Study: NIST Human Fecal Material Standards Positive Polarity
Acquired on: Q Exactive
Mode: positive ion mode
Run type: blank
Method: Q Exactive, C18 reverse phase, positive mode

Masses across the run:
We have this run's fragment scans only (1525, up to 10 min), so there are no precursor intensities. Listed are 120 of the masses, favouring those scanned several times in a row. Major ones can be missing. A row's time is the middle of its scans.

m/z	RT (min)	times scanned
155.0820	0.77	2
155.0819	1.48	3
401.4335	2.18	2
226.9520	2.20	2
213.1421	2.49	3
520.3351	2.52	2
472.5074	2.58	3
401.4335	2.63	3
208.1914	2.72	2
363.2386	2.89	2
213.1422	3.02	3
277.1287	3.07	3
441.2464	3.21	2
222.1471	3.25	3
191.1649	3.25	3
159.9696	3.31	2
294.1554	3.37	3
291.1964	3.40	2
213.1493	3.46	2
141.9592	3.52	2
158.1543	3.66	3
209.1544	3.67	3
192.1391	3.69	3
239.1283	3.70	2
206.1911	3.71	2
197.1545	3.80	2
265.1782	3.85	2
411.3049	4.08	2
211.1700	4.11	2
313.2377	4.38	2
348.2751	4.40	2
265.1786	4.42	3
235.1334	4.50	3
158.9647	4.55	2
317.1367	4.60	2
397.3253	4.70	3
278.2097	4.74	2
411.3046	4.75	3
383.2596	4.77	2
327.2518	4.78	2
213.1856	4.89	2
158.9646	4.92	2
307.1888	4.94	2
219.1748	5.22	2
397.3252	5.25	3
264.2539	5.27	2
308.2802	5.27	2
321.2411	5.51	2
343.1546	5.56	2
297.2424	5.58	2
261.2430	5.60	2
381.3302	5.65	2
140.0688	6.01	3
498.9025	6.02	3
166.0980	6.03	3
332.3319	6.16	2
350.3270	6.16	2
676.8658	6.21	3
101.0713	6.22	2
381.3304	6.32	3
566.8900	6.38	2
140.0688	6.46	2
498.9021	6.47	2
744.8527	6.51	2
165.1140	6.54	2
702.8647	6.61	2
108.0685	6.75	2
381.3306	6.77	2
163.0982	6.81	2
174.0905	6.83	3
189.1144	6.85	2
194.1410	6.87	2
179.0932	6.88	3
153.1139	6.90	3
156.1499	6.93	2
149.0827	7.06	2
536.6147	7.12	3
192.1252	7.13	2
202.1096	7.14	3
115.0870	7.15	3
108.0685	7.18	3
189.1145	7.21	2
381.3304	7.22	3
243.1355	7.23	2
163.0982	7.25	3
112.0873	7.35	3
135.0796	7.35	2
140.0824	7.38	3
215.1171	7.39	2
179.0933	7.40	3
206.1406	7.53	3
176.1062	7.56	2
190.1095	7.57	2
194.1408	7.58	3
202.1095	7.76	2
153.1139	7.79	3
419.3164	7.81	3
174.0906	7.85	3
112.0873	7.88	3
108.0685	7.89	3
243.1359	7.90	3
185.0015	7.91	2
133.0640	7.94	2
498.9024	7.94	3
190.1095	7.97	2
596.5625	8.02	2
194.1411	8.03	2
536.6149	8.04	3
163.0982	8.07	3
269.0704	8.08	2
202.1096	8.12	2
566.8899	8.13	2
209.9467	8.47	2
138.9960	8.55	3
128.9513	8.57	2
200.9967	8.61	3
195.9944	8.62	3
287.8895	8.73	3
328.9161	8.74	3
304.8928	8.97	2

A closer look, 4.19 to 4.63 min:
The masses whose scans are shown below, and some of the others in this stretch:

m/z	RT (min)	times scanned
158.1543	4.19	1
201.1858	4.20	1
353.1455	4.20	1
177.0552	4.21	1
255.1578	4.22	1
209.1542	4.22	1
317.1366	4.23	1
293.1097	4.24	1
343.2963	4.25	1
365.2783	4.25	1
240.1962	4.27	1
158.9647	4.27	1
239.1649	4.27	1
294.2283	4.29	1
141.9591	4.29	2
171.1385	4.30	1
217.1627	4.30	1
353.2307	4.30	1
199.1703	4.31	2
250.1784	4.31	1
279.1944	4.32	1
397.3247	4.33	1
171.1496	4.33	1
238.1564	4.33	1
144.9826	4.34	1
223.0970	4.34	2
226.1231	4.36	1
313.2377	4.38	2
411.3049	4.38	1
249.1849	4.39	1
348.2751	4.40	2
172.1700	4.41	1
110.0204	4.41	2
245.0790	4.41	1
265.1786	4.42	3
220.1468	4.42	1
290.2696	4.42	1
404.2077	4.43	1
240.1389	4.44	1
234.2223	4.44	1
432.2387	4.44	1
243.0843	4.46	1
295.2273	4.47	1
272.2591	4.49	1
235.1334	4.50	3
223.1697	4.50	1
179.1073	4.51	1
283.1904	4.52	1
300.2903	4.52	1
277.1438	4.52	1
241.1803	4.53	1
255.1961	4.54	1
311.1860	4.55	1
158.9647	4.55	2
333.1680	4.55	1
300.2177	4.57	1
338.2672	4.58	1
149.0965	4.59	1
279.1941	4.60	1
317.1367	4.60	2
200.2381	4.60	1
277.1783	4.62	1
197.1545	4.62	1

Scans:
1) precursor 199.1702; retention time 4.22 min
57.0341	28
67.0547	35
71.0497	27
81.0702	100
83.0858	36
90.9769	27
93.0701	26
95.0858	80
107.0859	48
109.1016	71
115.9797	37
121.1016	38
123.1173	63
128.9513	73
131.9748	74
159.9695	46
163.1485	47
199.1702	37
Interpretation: Fragment formulas: 123.1173 C9H15+, 109.1016 C8H13+, 95.0858 C7H11+, 81.0702 C6H9+. The ion is C12H23O2+. (p = 1.00)

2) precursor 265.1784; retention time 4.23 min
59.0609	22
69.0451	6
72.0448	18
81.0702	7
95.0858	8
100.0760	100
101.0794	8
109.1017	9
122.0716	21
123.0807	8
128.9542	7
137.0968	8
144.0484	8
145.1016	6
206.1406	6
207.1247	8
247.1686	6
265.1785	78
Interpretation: By mass alone: 122.0716 C6H8N3+, 109.1017 C8H13+, 100.0760 C5H10NO+, 72.0448 C3H6NO+, 59.0609 C2H7N2+. Candidate ion formulas, none certain: C12H21N6O+, score 0.48. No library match.

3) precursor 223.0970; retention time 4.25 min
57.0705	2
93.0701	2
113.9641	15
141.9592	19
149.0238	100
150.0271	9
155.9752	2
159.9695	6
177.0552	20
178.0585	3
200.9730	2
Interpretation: Fragment formulas: 177.0552 C10H9O3+, 149.0238 C8H5O3+. Best structure, with high confidence: Diethyl phthalate, CCOC(=O)c1ccccc1C(=O)OCC (C12H14O4, [M+H]+). (p = 0.93). Likely class: Benzene and substituted derivatives.
Chance of each structure for C12H14O4 [M+H]+: Diethyl phthalate, CCOC(=O)c1ccccc1C(=O)OCC, p=0.93; none of these, p=0.07

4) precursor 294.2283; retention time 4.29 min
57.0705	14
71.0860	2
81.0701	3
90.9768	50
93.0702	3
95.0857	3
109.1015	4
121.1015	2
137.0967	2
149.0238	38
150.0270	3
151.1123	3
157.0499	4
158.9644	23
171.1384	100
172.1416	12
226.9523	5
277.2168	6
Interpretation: Fragment formulas: 109.1015 C8H13+, 57.0705 C4H9+. The ion is C14H32NO5+. Some main peaks are unassigned, so the spectrum may be mixed.

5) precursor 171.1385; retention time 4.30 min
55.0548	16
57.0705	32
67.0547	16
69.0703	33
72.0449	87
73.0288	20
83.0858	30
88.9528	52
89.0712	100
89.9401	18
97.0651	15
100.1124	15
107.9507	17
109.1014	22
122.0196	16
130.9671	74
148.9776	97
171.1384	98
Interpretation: Ion formula probably C10H19O2+. Possibly formed in the source. Some main peaks are unassigned, so the spectrum may be mixed.

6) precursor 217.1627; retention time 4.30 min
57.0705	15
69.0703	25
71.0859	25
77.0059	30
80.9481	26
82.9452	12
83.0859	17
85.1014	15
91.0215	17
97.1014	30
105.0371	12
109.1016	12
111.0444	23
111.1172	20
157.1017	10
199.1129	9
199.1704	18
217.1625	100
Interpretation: Ion formula probably C12H25OS+. This spectrum alone may not be enough to confirm it. (p = 0.68)

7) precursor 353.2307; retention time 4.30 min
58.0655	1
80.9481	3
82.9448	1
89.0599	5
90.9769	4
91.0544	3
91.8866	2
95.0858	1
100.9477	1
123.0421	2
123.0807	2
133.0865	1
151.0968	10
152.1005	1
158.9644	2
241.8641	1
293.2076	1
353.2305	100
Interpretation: Ion formula probably C18H34NaO5+. This scan alone may not settle the call. (p = 0.88)

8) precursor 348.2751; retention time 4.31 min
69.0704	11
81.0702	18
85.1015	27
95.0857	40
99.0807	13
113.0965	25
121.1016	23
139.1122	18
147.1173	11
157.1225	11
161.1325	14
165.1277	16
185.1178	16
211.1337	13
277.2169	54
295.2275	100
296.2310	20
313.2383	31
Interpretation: Losses from the precursor: H2O + NH3 to 313.2383. Peaks explained: 295.2275 C18H31O3+, 277.2169 C18H29O2+. Tentatively the lipid FA 18:1;O3 (C18H34O5, [M+NH4]+). (p = 0.55)

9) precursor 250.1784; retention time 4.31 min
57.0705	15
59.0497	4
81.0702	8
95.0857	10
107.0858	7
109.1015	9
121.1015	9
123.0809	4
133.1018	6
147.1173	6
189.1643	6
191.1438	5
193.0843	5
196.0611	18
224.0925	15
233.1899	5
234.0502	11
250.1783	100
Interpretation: The ion is C13H25NNaO2+. This ion alone may not settle the call. (p = 0.97)

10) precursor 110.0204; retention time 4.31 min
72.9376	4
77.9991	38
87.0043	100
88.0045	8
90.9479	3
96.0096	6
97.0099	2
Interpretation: Reads as inorganic or metal-containing ion. This scan alone may not settle the call. (p = 0.89)

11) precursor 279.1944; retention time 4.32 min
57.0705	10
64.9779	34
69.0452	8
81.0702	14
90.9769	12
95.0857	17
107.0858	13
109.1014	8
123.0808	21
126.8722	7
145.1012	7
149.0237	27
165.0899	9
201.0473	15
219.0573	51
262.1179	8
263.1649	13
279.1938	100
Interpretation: By mass alone: 123.0808 C8H11O+, 107.0858 C8H11+, 95.0857 C7H11+, 81.0702 C6H9+, 57.0705 C4H9+. No confident formula. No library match.

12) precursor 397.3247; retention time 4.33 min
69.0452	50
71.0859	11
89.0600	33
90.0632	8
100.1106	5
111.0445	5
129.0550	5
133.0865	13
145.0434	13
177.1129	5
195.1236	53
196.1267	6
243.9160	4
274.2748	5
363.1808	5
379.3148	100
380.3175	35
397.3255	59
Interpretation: Losses from the precursor: H2O to 379.3148. By mass alone: 133.0865 C6H13O3+, 89.0600 C4H9O2+, 71.0859 C5H11+, 69.0452 C3H5N2+. No confident formula. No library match.

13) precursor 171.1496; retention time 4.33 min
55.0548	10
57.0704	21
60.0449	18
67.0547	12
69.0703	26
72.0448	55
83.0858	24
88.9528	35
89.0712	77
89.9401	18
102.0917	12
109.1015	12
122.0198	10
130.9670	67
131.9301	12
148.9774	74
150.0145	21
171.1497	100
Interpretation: Fragments: 89.0712 C3H9N2O+, 83.0858 C6H11+, 72.0448 C3H6NO+, 69.0703 C5H9+. Tentatively 3-Cyclohexyl-1,1-dimethylurea, CN(C)C(=O)NC1CCCCC1 or a related isomer (C9H18N2O, [M+H]+). (p = 0.62).
Chance of each structure for C9H18N2O [M+H]+: 3-Cyclohexyl-1,1-dimethylurea, CN(C)C(=O)NC1CCCCC1, p=0.48; none of these, p=0.52

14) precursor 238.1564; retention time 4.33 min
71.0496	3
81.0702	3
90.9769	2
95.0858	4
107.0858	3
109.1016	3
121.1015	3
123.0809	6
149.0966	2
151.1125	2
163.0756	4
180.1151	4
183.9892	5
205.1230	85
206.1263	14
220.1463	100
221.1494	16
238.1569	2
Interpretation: Losses from the precursor: H2O to 220.1463. By mass alone: 123.0809 C8H11O+. Candidate ion formulas, none certain: C10H25NO3P+, score 0.62. If right, neutral C10H24NO3P, [M+H]+. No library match.

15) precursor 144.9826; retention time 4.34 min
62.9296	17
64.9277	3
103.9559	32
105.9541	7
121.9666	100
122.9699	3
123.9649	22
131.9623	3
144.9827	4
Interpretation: Reads as inorganic or metal-containing ion. (p = 0.80)

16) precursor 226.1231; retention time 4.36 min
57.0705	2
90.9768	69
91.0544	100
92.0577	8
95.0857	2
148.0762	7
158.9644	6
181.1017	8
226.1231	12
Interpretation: Peaks explained: 181.1017 C14H13+, 148.0762 C9H10NO+, 91.0544 C7H7+. Ion formula probably C15H16NO+. (p = 0.78)

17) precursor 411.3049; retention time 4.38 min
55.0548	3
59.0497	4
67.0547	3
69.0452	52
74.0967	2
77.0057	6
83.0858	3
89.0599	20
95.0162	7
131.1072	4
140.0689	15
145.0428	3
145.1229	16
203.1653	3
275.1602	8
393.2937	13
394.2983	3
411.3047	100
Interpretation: Losses from the precursor: H2O to 393.2937. By mass alone: 145.1229 C8H17O2+, 131.1072 C7H15O2+, 89.0599 C4H9O2+, 69.0452 C3H5N2+, 59.0497 C3H7O+. Candidate ion formulas, none certain: C23H43N2O2S+, score 0.27. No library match.

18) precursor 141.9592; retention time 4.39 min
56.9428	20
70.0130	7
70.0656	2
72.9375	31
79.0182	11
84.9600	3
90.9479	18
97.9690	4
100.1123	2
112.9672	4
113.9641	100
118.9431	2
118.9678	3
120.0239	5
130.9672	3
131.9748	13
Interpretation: Reads as inorganic or metal-containing ion. (p = 0.80)

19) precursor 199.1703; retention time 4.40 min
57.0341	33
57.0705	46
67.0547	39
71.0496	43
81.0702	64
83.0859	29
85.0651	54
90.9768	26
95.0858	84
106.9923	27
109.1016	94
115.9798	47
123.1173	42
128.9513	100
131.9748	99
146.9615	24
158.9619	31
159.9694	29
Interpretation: Assigned ions: 109.1016 C8H13+, 95.0858 C7H11+, 85.0651 C5H9O+, 81.0702 C6H9+. The ion is C12H23O2+. (p = 1.00)

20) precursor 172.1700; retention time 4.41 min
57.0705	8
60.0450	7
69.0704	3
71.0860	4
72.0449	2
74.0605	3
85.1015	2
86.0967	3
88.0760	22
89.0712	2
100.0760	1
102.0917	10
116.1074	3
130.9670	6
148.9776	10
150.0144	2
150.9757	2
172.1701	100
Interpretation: Fragments: 102.0917 C5H12NO+, 88.0760 C4H10NO+, 60.0450 C2H6NO+, 57.0705 C4H9+. Ion C10H22NO+, likely [M+H]+ of C10H21NO; structure open. (p = 0.96).
Chance of each structure for C10H21NO [M+H]+: Decanamide, CCCCCCCCCC(N)=O, p=0.21; none of these, p=0.79

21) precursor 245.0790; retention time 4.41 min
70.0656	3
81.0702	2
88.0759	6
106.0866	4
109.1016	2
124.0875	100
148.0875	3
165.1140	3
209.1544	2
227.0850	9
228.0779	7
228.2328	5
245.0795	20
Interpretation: Appears at about the same time as scan 3, and together they fit one molecule, C12H14O4, as [M+H]+ there and [M+Na]+ here. So this ion is probably C12H14NaO4+.

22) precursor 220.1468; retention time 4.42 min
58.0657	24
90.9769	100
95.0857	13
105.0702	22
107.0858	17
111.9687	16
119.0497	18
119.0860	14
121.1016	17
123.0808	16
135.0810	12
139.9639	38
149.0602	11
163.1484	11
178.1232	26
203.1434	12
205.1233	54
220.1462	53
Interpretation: By mass alone: 135.0810 C9H11O+, 123.0808 C8H11O+, 121.1016 C9H13+, 119.0860 C9H11+, 58.0657 C3H8N+. No confident formula. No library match.

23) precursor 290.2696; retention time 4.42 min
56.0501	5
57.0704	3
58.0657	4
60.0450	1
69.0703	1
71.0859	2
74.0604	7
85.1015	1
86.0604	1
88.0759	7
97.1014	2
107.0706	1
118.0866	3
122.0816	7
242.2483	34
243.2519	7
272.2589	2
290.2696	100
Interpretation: Assigned ions: 242.2483 C15H32NO+, 122.0816 C4H12NO3+, 88.0759 C4H10NO+, 74.0604 C3H8NO+, 58.0657 C3H8N+, 56.0501 C3H6N+. The ion is C16H36NO3+. (p = 0.99) Likely class: Organonitrogen compounds.

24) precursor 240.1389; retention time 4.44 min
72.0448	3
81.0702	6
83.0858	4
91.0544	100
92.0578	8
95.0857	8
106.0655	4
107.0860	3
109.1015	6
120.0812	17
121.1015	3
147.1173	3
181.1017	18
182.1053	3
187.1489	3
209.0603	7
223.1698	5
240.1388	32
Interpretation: Assigned product ions: 181.1017 C14H13+, 91.0544 C7H7+. Ion C16H18NO+, likely [M+H]+ of C16H17NO; structure open. (p = 0.98).
Chance of each structure for C16H17NO [M+H]+: N,N-dibenzylacetamide, CC(=O)N(Cc1ccccc1)Cc1ccccc1, p=0.46; none of these, p=0.54

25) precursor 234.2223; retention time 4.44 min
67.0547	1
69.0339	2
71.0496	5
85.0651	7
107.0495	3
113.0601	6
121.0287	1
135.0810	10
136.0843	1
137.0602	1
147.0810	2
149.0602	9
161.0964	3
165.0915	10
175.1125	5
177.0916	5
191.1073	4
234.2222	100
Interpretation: By mass alone: 67.0547 C5H7+. No confident formula. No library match.

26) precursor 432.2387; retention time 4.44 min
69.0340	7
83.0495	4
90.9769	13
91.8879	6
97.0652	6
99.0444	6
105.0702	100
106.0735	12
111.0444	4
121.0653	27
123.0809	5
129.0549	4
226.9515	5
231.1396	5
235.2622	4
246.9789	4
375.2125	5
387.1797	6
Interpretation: Fragments: 387.1797 C22H27O6+, 121.0653 C8H9O+, 105.0702 C8H9+, 99.0444 C5H7O2+, 97.0652 C6H9O+, 69.0340 C4H5O+. Ion C24H34NO6+, likely [M+NH4]+ of C24H30O6; structure open. (p = 0.71).
Chance of each structure for C24H30O6 [M+NH4]+: Cc1ccc(C2OC3COC(c4ccc(C(C)C)cc4)OC3C(C(O)CO)O2)cc1 (in silico), p=0.09; Cc1ccc(C2OCC3OC(c4ccc(C(C)C)cc4)OC(C(O)CO)C3O2)cc1 (in silico), p=0.03; none of these, p=0.88

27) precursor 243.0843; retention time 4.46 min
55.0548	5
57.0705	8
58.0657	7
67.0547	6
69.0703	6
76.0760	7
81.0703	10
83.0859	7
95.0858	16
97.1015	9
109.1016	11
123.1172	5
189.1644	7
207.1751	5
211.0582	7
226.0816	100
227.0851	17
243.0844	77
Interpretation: Candidate ion formulas, none certain: C15H15OS+, score 0.73. If C15H15OS+: peaks explained: 95.0858 C7H11+, 81.0703 C6H9+. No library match.

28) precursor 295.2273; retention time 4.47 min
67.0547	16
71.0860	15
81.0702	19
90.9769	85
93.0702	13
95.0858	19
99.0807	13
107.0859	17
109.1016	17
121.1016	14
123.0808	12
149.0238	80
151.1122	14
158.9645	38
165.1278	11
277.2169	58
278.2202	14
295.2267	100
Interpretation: Elutes with scan 8, and the two masses fit one molecule, C18H34O5, as [M+NH4]+ there and [M+H-2H2O]+ here. The ion is then C18H31O3+.

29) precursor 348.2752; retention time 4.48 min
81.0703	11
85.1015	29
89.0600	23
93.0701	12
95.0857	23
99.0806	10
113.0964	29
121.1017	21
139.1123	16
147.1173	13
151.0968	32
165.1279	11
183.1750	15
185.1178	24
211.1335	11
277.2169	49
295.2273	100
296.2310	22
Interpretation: Peaks explained: 295.2273 C18H31O3+, 277.2169 C18H29O2+, 151.0968 C6H15O4+, 113.0964 C7H13O+. Tentatively the lipid FA 18:1;O3 (C18H34O5, [M+NH4]+). (p = 0.56)

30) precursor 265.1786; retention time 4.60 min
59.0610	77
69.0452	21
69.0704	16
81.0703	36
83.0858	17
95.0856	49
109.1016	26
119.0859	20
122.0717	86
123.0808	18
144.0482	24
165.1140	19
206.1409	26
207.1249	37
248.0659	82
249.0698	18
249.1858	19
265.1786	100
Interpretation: By mass alone: 122.0717 C6H8N3+, 109.1016 C8H13+, 95.0856 C7H11+, 81.0703 C6H9+, 59.0610 C2H7N2+. No confident formula. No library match.

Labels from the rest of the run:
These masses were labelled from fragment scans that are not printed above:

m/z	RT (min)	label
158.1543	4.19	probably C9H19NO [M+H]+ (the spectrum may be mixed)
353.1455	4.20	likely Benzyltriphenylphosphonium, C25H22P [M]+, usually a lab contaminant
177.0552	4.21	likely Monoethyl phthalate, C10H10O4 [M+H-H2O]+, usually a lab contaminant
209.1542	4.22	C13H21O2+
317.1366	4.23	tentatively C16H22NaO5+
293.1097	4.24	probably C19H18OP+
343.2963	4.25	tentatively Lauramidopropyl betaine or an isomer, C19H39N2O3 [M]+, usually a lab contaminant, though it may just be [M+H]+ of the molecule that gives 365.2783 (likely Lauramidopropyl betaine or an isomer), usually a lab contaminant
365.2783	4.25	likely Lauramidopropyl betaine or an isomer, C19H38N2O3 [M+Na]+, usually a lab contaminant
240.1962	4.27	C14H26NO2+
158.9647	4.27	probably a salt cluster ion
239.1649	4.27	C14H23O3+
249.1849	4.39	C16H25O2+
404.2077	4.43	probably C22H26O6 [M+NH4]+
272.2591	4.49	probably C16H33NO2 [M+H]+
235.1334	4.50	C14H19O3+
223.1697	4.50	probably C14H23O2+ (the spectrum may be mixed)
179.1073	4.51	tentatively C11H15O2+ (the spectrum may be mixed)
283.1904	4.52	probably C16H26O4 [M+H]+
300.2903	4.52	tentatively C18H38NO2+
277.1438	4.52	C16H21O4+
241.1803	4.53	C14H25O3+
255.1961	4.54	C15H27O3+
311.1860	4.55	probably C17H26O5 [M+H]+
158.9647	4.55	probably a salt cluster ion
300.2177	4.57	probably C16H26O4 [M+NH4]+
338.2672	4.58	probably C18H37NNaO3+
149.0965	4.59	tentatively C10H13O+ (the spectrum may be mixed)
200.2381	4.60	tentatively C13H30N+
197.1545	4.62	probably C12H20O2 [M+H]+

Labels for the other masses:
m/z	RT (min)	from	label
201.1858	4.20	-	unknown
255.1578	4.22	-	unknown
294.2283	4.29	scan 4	probably C14H32NO5+ (the spectrum may be mixed)
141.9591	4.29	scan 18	probably an inorganic or metal-containing ion
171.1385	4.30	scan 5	tentatively C10H19O2+ (the spectrum may be mixed)
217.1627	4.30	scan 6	tentatively C12H25OS+
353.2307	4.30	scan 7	tentatively C18H34NaO5+
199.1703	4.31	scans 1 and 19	C12H23O2+
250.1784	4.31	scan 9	probably C13H25NNaO2+
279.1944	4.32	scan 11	unknown
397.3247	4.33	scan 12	unknown
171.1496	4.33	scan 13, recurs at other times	tentatively 3-Cyclohexyl-1,1-dimethylurea or an isomer, C9H18N2O [M+H]+ (perhaps background, or a peak's tail)
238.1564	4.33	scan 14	unknown
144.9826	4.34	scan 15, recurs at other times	probably an inorganic or metal-containing ion (perhaps background, or a peak's tail)
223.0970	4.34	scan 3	Diethyl phthalate, C12H14O4 [M+H]+, usually a lab contaminant
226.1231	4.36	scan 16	tentatively C15H16NO+
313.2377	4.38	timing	probably [M+H-H2O]+ of the molecule that gives 348.2751 (tentatively FA 18:1;O3)
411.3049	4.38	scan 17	unknown
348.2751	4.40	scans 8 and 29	tentatively FA 18:1;O3, C18H34O5 [M+NH4]+
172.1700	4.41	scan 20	probably C10H21NO [M+H]+
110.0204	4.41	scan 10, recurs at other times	probably an inorganic or metal-containing ion (perhaps background, or a peak's tail)
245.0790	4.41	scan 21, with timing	probably [M+Na]+ of the molecule that gives 223.0970 (Diethyl phthalate), usually a lab contaminant
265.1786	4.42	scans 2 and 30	unknown
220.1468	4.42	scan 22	unknown
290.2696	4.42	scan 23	C16H36NO3+
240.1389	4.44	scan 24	probably C16H17NO [M+H]+
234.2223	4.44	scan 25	unknown
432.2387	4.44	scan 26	probably C24H30O6 [M+NH4]+
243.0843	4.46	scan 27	unknown
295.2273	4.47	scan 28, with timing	probably [M+H-2H2O]+ of the molecule that gives 348.2751 (tentatively FA 18:1;O3)
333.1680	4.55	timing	probably [M+Na]+ of the molecule that gives 311.1860 (C17H26O5)
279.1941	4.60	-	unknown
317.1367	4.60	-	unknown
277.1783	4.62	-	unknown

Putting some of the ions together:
- At 4.34 min, 2 masses probably come from one molecule, Diethyl phthalate (C12H14O4), usually a lab contaminant: 223.0970 [M+H]+ and 245.0790 [M+Na]+.
- At 4.40 min, 3 masses probably come from one molecule, tentatively FA 18:1;O3 (C18H34O5): 348.2751 [M+NH4]+, 313.2377 [M+H-H2O]+ and 295.2273 [M+H-2H2O]+.
- At 4.55 min, 2 masses probably come from one molecule, C17H26O5: 311.1860 [M+H]+ and 333.1680 [M+Na]+.